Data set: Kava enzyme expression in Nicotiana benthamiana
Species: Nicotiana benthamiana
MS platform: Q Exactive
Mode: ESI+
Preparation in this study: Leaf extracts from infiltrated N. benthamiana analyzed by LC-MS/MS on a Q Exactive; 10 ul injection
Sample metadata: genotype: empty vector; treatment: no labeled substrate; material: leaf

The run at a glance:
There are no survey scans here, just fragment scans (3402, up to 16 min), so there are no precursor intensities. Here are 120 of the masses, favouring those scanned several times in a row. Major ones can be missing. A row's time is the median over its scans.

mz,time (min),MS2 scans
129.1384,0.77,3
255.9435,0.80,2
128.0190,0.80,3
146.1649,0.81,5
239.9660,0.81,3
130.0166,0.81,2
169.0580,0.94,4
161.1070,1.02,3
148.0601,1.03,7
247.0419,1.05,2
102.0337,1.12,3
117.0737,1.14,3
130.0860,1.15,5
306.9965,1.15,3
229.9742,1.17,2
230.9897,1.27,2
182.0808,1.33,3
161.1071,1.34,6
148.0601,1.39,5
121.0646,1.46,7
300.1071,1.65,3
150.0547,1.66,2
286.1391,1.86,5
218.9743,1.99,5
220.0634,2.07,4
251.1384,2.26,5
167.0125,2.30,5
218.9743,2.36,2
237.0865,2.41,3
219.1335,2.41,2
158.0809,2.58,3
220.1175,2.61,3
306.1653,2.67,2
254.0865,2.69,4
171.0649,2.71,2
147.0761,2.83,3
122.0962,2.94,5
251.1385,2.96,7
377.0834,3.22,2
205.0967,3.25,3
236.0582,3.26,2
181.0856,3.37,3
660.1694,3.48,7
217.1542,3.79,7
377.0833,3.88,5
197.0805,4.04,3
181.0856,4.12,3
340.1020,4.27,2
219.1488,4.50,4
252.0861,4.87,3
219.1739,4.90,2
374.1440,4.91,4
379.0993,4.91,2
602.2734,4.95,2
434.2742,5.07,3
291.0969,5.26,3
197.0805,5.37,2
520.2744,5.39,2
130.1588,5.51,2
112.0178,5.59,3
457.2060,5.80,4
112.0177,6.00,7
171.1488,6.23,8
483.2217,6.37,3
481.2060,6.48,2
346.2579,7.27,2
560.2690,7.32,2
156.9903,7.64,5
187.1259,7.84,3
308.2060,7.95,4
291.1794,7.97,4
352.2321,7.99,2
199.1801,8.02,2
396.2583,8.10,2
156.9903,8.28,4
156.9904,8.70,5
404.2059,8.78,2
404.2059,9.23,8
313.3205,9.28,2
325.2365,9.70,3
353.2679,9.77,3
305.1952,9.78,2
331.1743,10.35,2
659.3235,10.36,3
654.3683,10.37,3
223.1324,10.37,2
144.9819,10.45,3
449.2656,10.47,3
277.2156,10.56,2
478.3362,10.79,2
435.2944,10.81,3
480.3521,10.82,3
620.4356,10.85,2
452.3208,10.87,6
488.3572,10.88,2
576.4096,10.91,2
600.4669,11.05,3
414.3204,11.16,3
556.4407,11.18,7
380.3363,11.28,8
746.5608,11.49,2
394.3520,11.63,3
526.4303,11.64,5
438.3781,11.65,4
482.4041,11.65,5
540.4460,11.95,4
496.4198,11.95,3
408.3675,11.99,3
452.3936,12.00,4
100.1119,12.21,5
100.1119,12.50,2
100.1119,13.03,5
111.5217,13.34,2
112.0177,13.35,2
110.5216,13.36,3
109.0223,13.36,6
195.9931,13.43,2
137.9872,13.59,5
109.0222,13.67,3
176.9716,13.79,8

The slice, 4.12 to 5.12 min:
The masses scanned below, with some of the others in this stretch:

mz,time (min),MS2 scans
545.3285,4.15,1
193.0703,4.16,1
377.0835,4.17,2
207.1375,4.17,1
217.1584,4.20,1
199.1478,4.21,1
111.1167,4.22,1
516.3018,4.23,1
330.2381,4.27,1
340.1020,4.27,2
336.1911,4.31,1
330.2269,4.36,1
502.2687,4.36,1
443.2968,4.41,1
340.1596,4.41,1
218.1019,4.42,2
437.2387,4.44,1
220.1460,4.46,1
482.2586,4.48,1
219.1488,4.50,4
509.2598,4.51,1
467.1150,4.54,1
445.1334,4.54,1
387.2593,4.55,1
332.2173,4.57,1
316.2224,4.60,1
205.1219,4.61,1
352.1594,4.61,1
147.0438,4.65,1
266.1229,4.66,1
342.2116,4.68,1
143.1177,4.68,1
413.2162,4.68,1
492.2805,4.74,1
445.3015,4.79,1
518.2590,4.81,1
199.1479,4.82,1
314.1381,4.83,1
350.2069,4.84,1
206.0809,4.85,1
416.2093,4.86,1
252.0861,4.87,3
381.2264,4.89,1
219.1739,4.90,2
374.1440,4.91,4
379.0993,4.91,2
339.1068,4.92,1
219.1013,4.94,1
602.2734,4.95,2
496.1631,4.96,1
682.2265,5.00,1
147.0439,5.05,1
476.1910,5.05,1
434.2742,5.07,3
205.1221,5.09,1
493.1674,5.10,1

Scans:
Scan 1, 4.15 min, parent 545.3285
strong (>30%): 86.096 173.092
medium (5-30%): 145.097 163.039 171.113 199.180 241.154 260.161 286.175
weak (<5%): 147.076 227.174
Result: Ion formula probably C24H45N6O8+. Confidence 0.51.
Fragment ions: 286.175: C13H24N3O4+ | 260.161: C11H22N3O4+ | 241.154: C12H21N2O3+ | 199.180: C11H23N2O+ | 173.092: C7H13N2O3+ | 171.113: C8H15N2O2+ | 163.039: C9H7O3+ | 147.076: C5H11N2O3+ | 145.097: C6H13N2O2+ | 86.096: C5H12N+

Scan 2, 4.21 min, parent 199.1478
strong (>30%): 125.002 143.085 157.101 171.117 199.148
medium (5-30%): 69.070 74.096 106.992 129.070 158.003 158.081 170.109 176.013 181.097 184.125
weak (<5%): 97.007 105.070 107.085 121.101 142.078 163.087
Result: Composition C15H19+; not identified further. Confidence 0.95.
Fragment ions: 199.148: C15H19+ precursor | 171.117: C13H15+ | 157.101: C12H13+ | 143.085: C11H11+ | 129.070: C10H9+ | 69.070: C5H9+

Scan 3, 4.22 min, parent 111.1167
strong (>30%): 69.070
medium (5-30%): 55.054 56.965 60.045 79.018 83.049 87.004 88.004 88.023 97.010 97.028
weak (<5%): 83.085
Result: Composition C8H15+; not identified further. Confidence 1.00.
Fragment ions: 83.085: C6H11+ | 69.070: C5H9+ | 55.054: C4H7+

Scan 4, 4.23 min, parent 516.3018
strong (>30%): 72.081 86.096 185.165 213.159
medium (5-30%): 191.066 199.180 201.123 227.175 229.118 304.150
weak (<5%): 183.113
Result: C23H42N5O8+; most likely C23H41N5O8 as [M+H]+. No structure assigned. Confidence 1.00. Class: Polypeptides.
Fragment ions: 304.150: C12H22N3O6+ | 229.118: C10H17N2O4+ | 227.175: C12H23N2O2+ | 213.159: C11H21N2O2+ | 201.123: C9H17N2O3+ | 199.180: C11H23N2O+ | 191.066: C6H11N2O5+ | 185.165: C10H21N2O+ | 183.113: C9H15N2O2+ | 86.096: C5H12N+ | 72.081: C4H10N+

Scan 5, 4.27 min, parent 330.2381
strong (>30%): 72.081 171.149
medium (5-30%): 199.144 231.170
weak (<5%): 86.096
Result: C16H32N3O4+; most likely C16H31N3O4 as [M+H]+. No structure assigned. Confidence 0.99.
Chance of each structure for C16H31N3O4 [M+H]+: 29% Val-Val-Leu, CC(C)CC(NC(=O)C(NC(=O)C(N)C(C)C)C(C)C)C(=O)O | 18% Val-Val-Ile, CCC(C)C(NC(=O)C(NC(=O)C(N)C(C)C)C(C)C)C(=O)O | 53% something else
Fragment ions: 231.170: C11H23N2O3+ | 199.144: C10H19N2O2+ | 171.149: C9H19N2O+ | 86.096: C5H12N+ | 72.081: C4H10N+

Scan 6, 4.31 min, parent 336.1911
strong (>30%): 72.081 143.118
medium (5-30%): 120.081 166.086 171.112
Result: [M+H]+ of C17H25N3O4; a weak lead is Ala-Val-Phe, CC(N)C(=O)NC(C(=O)NC(Cc1ccccc1)C(=O)O)C(C)C or something close to it. Confidence 0.53. Class: Polypeptides.
Chance of each structure for C17H25N3O4 [M+H]+: 25% Ala-Val-Phe, CC(N)C(=O)NC(C(=O)NC(Cc1ccccc1)C(=O)O)C(C)C | 7% Val-Ala-Phe, CC(NC(=O)C(N)C(C)C)C(=O)NC(Cc1ccccc1)C(=O)O | 68% something else
Fragment ions: 171.112: C8H15N2O2+ | 166.086: C9H12NO2+ | 143.118: C7H15N2O+ | 120.081: C8H10N+ | 72.081: C4H10N+

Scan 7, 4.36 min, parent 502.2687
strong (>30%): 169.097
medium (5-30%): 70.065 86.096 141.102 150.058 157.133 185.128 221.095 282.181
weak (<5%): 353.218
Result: C22H40N5O6S+; most likely C22H39N5O6S as [M+H]+. No structure assigned. Confidence 1.00. Class: Polypeptides.
Chance of each structure for C22H39N5O6S [M+H]+: 15% CSCCC(NC(=O)C(C)NC(=O)C(CC(C)C)NC(=O)C(C)NC(=O)C1CCCN1)C(=O)O (in silico) | 85% something else
Fragment ions: 282.181: C14H24N3O3+ | 185.128: C9H17N2O2+ | 169.097: C8H13N2O2+ | 157.133: C8H17N2O+ | 150.058: C5H12NO2S+ | 141.102: C7H13N2O+ | 86.096: C5H12N+ | 70.065: C4H8N+

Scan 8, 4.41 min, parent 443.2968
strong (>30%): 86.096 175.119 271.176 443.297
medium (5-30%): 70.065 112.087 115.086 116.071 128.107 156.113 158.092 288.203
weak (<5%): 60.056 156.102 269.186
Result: C20H39N6O5+; most likely C20H38N6O5 as [M+H]+. No structure assigned. Confidence 0.99.
Fragment ions: 443.297: C20H39N6O5+ precursor | 288.203: C12H26N5O3+ | 271.176: C12H23N4O3+ | 175.119: C6H15N4O2+ | 158.092: C6H12N3O2+ | 156.113: C7H14N3O+ | 156.102: C8H14NO2+ | 128.107: C7H14NO+ | 116.071: C5H10NO2+ | 115.086: C5H11N2O+ | 112.087: C5H10N3+ | 86.096: C5H12N+ | 70.065: C4H8N+

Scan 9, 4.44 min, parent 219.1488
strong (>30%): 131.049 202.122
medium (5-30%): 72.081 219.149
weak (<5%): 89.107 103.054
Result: Composition C13H19N2O+; not identified further. Confidence 1.00. Class: Cinnamic acids and derivatives. May be an in-source fragment.
Fragment ions: 219.149: C13H19N2O+ precursor | 202.122: C13H16NO+ | 131.049: C9H7O+ | 72.081: C4H10N+

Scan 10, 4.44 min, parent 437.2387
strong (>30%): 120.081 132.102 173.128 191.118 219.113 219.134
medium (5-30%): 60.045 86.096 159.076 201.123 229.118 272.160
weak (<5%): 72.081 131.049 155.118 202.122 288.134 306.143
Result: C21H33N4O6+; most likely C21H32N4O6 as [M+H]+. No structure assigned. Confidence 1.00. Class: Polypeptides.
Fragment ions: 306.143: C15H20N3O4+ | 272.160: C12H22N3O4+ | 229.118: C10H17N2O4+ | 219.134: C9H19N2O4+ | 219.113: C12H15N2O2+ | 202.122: C13H16NO+ | 201.123: C9H17N2O3+ | 191.118: C11H15N2O+ | 173.128: C8H17N2O2+ | 159.076: C6H11N2O3+ | 155.118: C8H15N2O+ | 132.102: C6H14NO2+ | 120.081: C8H10N+ | 86.096: C5H12N+ | 60.045: C2H6NO+

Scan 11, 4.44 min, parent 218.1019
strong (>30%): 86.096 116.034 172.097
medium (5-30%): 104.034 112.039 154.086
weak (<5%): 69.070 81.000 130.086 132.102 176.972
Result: C9H16NO5+; most likely C9H15NO5 as [M+H]+. No structure assigned. Confidence 0.99. Class: Carboxylic acids and derivatives.
Chance of each structure for C9H15NO5 [M+H]+: 20% 2-[(2-carboxyacetyl)amino]-4-methylpentanoic acid, CC(C)CC(NC(=O)CC(=O)O)C(=O)O (in silico) | 80% something else
Fragment ions: 172.097: C8H14NO3+ | 154.086: C8H12NO2+ | 116.034: C4H6NO3+ | 112.039: C5H6NO2+ | 104.034: C3H6NO3+ | 86.096: C5H12N+

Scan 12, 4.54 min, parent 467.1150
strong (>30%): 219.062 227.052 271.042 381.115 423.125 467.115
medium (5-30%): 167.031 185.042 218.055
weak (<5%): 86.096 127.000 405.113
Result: C19H24NaO12+; most likely C19H24O12 as [M+Na]+. No structure assigned. Confidence 0.96. Class: Organooxygen compounds.
Fragment ions: 467.115: C19H24NaO12+ precursor | 423.125: C18H24NaO10+ | 381.115: C16H22NaO9+ | 271.042: C9H12NaO8+ | 227.052: C8H12NaO6+ | 219.062: C10H12NaO4+ | 185.042: C6H10NaO5+ | 167.031: C6H8NaO4+ | 127.000: C3H4NaO4+

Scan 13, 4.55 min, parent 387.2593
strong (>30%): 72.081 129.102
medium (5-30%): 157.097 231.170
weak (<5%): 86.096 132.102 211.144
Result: C18H35N4O5+; most likely C18H34N4O5 as [M+H]+. No structure assigned. Confidence 0.97. Class: Polypeptides.
Chance of each structure for C18H34N4O5 [M+H]+: 8% CCC(C)C(NC(=O)C(NC(=O)C(NC(=O)CN)C(C)C)C(C)C)C(=O)O (in silico) | 3% CC(C)CC(NC(=O)C(NC(=O)C(NC(=O)CN)C(C)C)C(C)C)C(=O)O (in silico) | 89% something else
Fragment ions: 231.170: C11H23N2O3+ | 157.097: C7H13N2O2+ | 129.102: C6H13N2O+ | 86.096: C5H12N+ | 72.081: C4H10N+

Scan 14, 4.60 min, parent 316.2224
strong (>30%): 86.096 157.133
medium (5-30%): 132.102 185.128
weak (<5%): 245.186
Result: C15H30N3O4+; most likely C15H29N3O4 as [M+H]+. No structure assigned. Confidence 0.99.
Chance of each structure for C15H29N3O4 [M+H]+: 8% Ala-Ile-Ile, CCC(C)C(NC(=O)C(NC(=O)C(C)N)C(C)CC)C(=O)O | 6% Ala-Ile-Leu, CCC(C)C(NC(=O)C(C)N)C(=O)NC(CC(C)C)C(=O)O | 5% Ala-Leu-Ile, CCC(C)C(NC(=O)C(CC(C)C)NC(=O)C(C)N)C(=O)O | 3% Ala-Leu-Leu, CC(C)CC(NC(=O)C(CC(C)C)NC(=O)C(C)N)C(=O)O | 78% something else
Fragment ions: 245.186: C12H25N2O3+ | 185.128: C9H17N2O2+ | 157.133: C8H17N2O+ | 132.102: C6H14NO2+ | 86.096: C5H12N+

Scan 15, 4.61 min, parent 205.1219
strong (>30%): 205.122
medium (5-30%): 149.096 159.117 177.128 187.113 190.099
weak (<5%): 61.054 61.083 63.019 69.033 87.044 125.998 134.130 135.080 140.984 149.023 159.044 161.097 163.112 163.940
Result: C13H17O2+; most likely C13H16O2 as [M+H]+. No structure assigned. Confidence 0.84.
Chance of each structure for C13H16O2 [M+H]+: 30% 2,5,7,8-tetramethyl-2H-chromen-6-ol, Cc1c(C)c2c(c(C)c1O)C=CC(C)O2 | 4% 8-hydroxy-3,5,7-trimethyl-3,4-dihydro-2H-naphthalen-1-one, Cc1cc(C)c2c(c1O)C(=O)CC(C)C2 | 66% something else
Fragment ions: 205.122: C13H17O2+ precursor | 190.099: C12H14O2+• | 177.128: C12H17O+ | 163.112: C11H15O+ | 161.097: C11H13O+ | 159.117: C12H15+ | 149.096: C10H13O+ | 135.080: C9H11O+ | 87.044: C4H7O2+ | 69.033: C4H5O+

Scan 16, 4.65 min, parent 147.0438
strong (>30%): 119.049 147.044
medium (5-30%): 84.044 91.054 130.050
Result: Composition C9H7O2+; not identified further. Confidence 1.00.
Fragment ions: 147.044: C9H7O2+ precursor | 119.049: C8H7O+ | 91.054: C7H7+

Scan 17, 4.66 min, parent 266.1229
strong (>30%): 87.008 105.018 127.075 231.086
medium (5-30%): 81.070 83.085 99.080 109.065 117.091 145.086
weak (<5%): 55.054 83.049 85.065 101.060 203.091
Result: Composition C10H20NO7+; not identified further. Confidence 1.00.
Fragment ions: 231.086: C10H15O6+ | 203.091: C9H15O5+ | 145.086: C7H13O3+ | 127.075: C7H11O2+ | 117.091: C6H13O2+ | 109.065: C7H9O+ | 105.018: C3H5O4+ | 99.080: C6H11O+ | 87.008: C3H3O3+ | 85.065: C5H9O+ | 83.085: C6H11+ | 81.070: C6H9+ | 55.054: C4H7+

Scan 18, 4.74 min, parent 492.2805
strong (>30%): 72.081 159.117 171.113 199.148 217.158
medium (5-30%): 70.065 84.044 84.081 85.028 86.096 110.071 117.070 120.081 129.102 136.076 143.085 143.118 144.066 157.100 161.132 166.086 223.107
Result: Tentative formulas, best first: C24H38N5O6+, score 0.22. Fragments with one fitting formula: 171.113 C8H15N2O2+, 161.132 C12H17+, 159.117 C12H15+, 144.066 C6H10NO3+, 143.118 C7H15N2O+, 143.085 C11H11+, 136.076 C8H10NO+, 129.102 C6H13N2O+, 120.081 C8H10N+, 117.070 C9H9+, 110.071 C5H8N3+, 86.096 C5H12N+, 85.028 C4H5O2+, 84.081 C5H10N+, 84.044 C4H6NO+, 72.081 C4H10N+, 70.065 C4H8N+.

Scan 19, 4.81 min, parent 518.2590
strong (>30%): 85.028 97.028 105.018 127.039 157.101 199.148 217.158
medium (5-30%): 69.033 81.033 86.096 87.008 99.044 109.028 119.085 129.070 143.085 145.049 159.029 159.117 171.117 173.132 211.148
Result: C24H40NO11+; most likely C24H36O11 as [M+NH4]+. No structure assigned. Confidence 0.99. Class: Prenol lipids.
Fragment ions: 217.158: C15H21O+ | 211.148: C16H19+ | 199.148: C15H19+ | 173.132: C13H17+ | 171.117: C13H15+ | 159.117: C12H15+ | 159.029: C6H7O5+ | 157.101: C12H13+ | 145.049: C6H9O4+ | 143.085: C11H11+ | 129.070: C10H9+ | 127.039: C6H7O3+ | 119.085: C9H11+ | 109.028: C6H5O2+ | 105.018: C3H5O4+ | 99.044: C5H7O2+ | 97.028: C5H5O2+ | 87.008: C3H3O3+ | 85.028: C4H5O2+ | 81.033: C5H5O+ | 69.033: C4H5O+

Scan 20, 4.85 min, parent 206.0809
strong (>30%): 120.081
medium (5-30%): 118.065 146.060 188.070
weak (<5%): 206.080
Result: Composition C11H12NO3+; not identified further. May be an in-source fragment. Confidence 1.00.
Fragment ions: 206.080: C11H12NO3+ precursor | 188.070: C11H10NO2+ | 146.060: C9H8NO+ | 120.081: C8H10N+ | 118.065: C8H8N+

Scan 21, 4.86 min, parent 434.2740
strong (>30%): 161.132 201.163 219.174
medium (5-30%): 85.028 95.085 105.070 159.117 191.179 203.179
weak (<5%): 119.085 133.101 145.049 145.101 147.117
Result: C21H40NO8+; most likely C21H36O8 as [M+NH4]+. No structure assigned. Confidence 0.99.
Fragment ions: 219.174: C15H23O+ | 203.179: C15H23+ | 201.163: C15H21+ | 191.179: C14H23+ | 161.132: C12H17+ | 159.117: C12H15+ | 145.101: C11H13+ | 105.070: C8H9+ | 95.085: C7H11+ | 85.028: C4H5O2+

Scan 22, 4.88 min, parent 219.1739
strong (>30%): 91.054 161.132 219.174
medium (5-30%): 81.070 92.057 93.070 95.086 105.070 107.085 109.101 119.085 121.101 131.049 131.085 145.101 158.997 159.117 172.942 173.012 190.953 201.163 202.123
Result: Composition C15H23O+; not identified further. Confidence 1.00.
Fragment ions: 219.174: C15H23O+ precursor | 201.163: C15H21+ | 161.132: C12H17+ | 159.117: C12H15+ | 145.101: C11H13+ | 131.085: C10H11+ | 121.101: C9H13+ | 119.085: C9H11+ | 109.101: C8H13+ | 107.085: C8H11+ | 105.070: C8H9+ | 95.086: C7H11+ | 93.070: C7H9+ | 91.054: C7H7+ | 81.070: C6H9+

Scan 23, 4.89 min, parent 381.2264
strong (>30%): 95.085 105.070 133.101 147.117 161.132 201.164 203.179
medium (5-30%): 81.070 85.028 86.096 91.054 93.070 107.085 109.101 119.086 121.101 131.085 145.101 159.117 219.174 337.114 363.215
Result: Level 4: C21H33O6+.
Fragment ions: 219.174: C15H23O+ | 203.179: C15H23+ | 201.164: C15H21+ | 161.132: C12H17+ | 159.117: C12H15+ | 147.117: C11H15+ | 145.101: C11H13+ | 133.101: C10H13+ | 131.085: C10H11+ | 121.101: C9H13+ | 119.086: C9H11+ | 109.101: C8H13+ | 107.085: C8H11+ | 105.070: C8H9+ | 95.085: C7H11+ | 93.070: C7H9+ | 91.054: C7H7+ | 85.028: C4H5O2+ | 81.070: C6H9+

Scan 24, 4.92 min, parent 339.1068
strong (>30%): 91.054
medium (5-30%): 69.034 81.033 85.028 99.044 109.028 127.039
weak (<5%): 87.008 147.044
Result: Composition C16H19O8+; not identified further. Confidence 1.00.
Fragment ions: 127.039: C6H7O3+ | 109.028: C6H5O2+ | 99.044: C5H7O2+ | 91.054: C7H7+ | 85.028: C4H5O2+ | 81.033: C5H5O+ | 69.034: C4H5O+

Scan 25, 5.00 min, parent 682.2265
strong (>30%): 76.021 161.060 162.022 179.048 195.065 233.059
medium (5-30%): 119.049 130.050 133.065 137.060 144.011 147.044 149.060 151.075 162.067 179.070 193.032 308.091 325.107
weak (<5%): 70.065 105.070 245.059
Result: Composition C30H40N3O13S+; not identified further. Confidence 0.93. Class: Carboxylic acids and derivatives.
Fragment ions: 195.065: C10H11O4+ | 193.032: C10H9O2S+ | 179.070: C10H11O3+ | 162.067: C10H10O2+• | 162.022: C5H8NO3S+ | 161.060: C10H9O2+ | 151.075: C9H11O2+ | 149.060: C9H9O2+ | 147.044: C9H7O2+ | 144.011: C5H6NO2S+ | 137.060: C8H9O2+ | 133.065: C9H9O+ | 130.050: C5H8NO3+ | 119.049: C8H7O+ | 105.070: C8H9+ | 76.021: C2H6NS+ | 70.065: C4H8N+

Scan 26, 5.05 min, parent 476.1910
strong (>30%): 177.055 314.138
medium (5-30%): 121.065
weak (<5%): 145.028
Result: C24H30NO9+; most likely C24H29NO9 as [M+H]+. No structure assigned. Confidence 1.00. Class: Organooxygen compounds.
Chance of each structure for C24H29NO9 [M+H]+: 47% COc1cc(C=CC(=O)NCCc2ccc(O)cc2)ccc1OC1OC(CO)C(O)C(O)C1O | 30% N-feruloyl tyramine-4-O-glucoside, COc1cc(C=CC(=O)NCCc2ccc(OC3OC(CO)C(O)C(O)C3O)cc2)ccc1O | 23% something else
Fragment ions: 314.138: C18H20NO4+ | 177.055: C10H9O3+ | 145.028: C9H5O2+ | 121.065: C8H9O+

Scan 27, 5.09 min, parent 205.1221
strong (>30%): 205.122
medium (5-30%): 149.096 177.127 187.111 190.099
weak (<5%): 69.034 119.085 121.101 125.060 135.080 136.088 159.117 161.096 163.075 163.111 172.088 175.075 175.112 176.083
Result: Composition C13H17O2+; not identified further. Confidence 1.00.
Fragment ions: 205.122: C13H17O2+ precursor | 190.099: C12H14O2+• | 187.111: C13H15O+ | 177.127: C12H17O+ | 175.112: C12H15O+ | 172.088: C12H12O+• | 163.111: C11H15O+ | 163.075: C10H11O2+ | 161.096: C11H13O+ | 159.117: C12H15+ | 149.096: C10H13O+ | 135.080: C9H11O+ | 125.060: C7H9O2+ | 69.034: C4H5O+

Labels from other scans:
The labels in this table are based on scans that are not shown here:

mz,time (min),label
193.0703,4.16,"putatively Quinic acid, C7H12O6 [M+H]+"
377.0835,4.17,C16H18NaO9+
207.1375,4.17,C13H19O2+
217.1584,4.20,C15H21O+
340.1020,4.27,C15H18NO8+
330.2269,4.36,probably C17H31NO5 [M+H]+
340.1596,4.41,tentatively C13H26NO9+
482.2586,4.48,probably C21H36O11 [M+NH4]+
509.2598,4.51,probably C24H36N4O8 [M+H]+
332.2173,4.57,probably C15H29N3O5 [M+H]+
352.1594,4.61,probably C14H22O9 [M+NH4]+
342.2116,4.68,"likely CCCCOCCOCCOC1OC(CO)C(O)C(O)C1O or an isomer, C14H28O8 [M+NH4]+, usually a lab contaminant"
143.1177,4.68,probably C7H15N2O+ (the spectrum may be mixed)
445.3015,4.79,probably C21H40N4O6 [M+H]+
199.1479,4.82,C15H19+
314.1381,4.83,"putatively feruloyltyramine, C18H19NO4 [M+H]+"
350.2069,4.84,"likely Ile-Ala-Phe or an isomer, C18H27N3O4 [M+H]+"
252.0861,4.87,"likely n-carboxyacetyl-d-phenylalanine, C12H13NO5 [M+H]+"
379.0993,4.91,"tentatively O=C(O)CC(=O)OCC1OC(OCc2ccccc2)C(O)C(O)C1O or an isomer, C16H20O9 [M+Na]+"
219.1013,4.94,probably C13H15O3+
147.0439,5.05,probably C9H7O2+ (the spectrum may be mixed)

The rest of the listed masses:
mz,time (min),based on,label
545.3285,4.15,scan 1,tentatively C24H45N6O8+
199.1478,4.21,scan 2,C15H19+
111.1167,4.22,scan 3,C8H15+
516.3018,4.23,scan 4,probably C23H41N5O8 [M+H]+
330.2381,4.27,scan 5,probably C16H31N3O4 [M+H]+
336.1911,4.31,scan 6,"tentatively Ala-Val-Phe or an isomer, C17H25N3O4 [M+H]+"
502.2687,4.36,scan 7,probably C22H39N5O6S [M+H]+
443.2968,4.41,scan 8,probably C20H38N6O5 [M+H]+
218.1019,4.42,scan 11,probably C9H15NO5 [M+H]+
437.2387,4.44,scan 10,probably C21H32N4O6 [M+H]+
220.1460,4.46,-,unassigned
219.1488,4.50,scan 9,C13H19N2O+
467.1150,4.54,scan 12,probably C19H24O12 [M+Na]+
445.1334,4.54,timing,probably [M+H]+ of the molecule that gives 467.1150 (C19H24O12)
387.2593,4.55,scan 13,probably C18H34N4O5 [M+H]+
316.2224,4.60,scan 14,probably C15H29N3O4 [M+H]+
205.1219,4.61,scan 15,probably C13H16O2 [M+H]+
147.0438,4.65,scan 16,C9H7O2+
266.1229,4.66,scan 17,C10H20NO7+
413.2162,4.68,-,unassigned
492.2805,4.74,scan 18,unassigned
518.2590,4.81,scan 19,probably C24H36O11 [M+NH4]+
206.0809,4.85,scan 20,C11H12NO3+
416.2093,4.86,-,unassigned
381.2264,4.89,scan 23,C21H33O6+
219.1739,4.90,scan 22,C15H23O+
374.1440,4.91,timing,probably [M+NH4]+ of the molecule that gives 379.0993 (tentatively O=C(O)CC(=O)OCC1OC(OCc2ccccc2)C(O)C(O)C1O or an isomer)
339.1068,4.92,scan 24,C16H19O8+
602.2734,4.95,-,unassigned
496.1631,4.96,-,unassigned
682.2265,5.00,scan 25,C30H40N3O13S+
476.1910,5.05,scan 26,probably C24H29NO9 [M+H]+
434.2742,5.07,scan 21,probably C21H36O8 [M+NH4]+
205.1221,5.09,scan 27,C13H17O2+
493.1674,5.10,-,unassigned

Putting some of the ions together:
- At 4.54 min, 2 masses probably come from one molecule, C19H24O12: 467.1150 [M+Na]+ and 445.1334 [M+H]+.
- At 4.91 min, 2 masses probably come from one molecule, tentatively O=C(O)CC(=O)OCC1OC(OCc2ccccc2)C(O)C(O)C1O or an isomer (C16H20O9): 379.0993 [M+Na]+ and 374.1440 [M+NH4]+.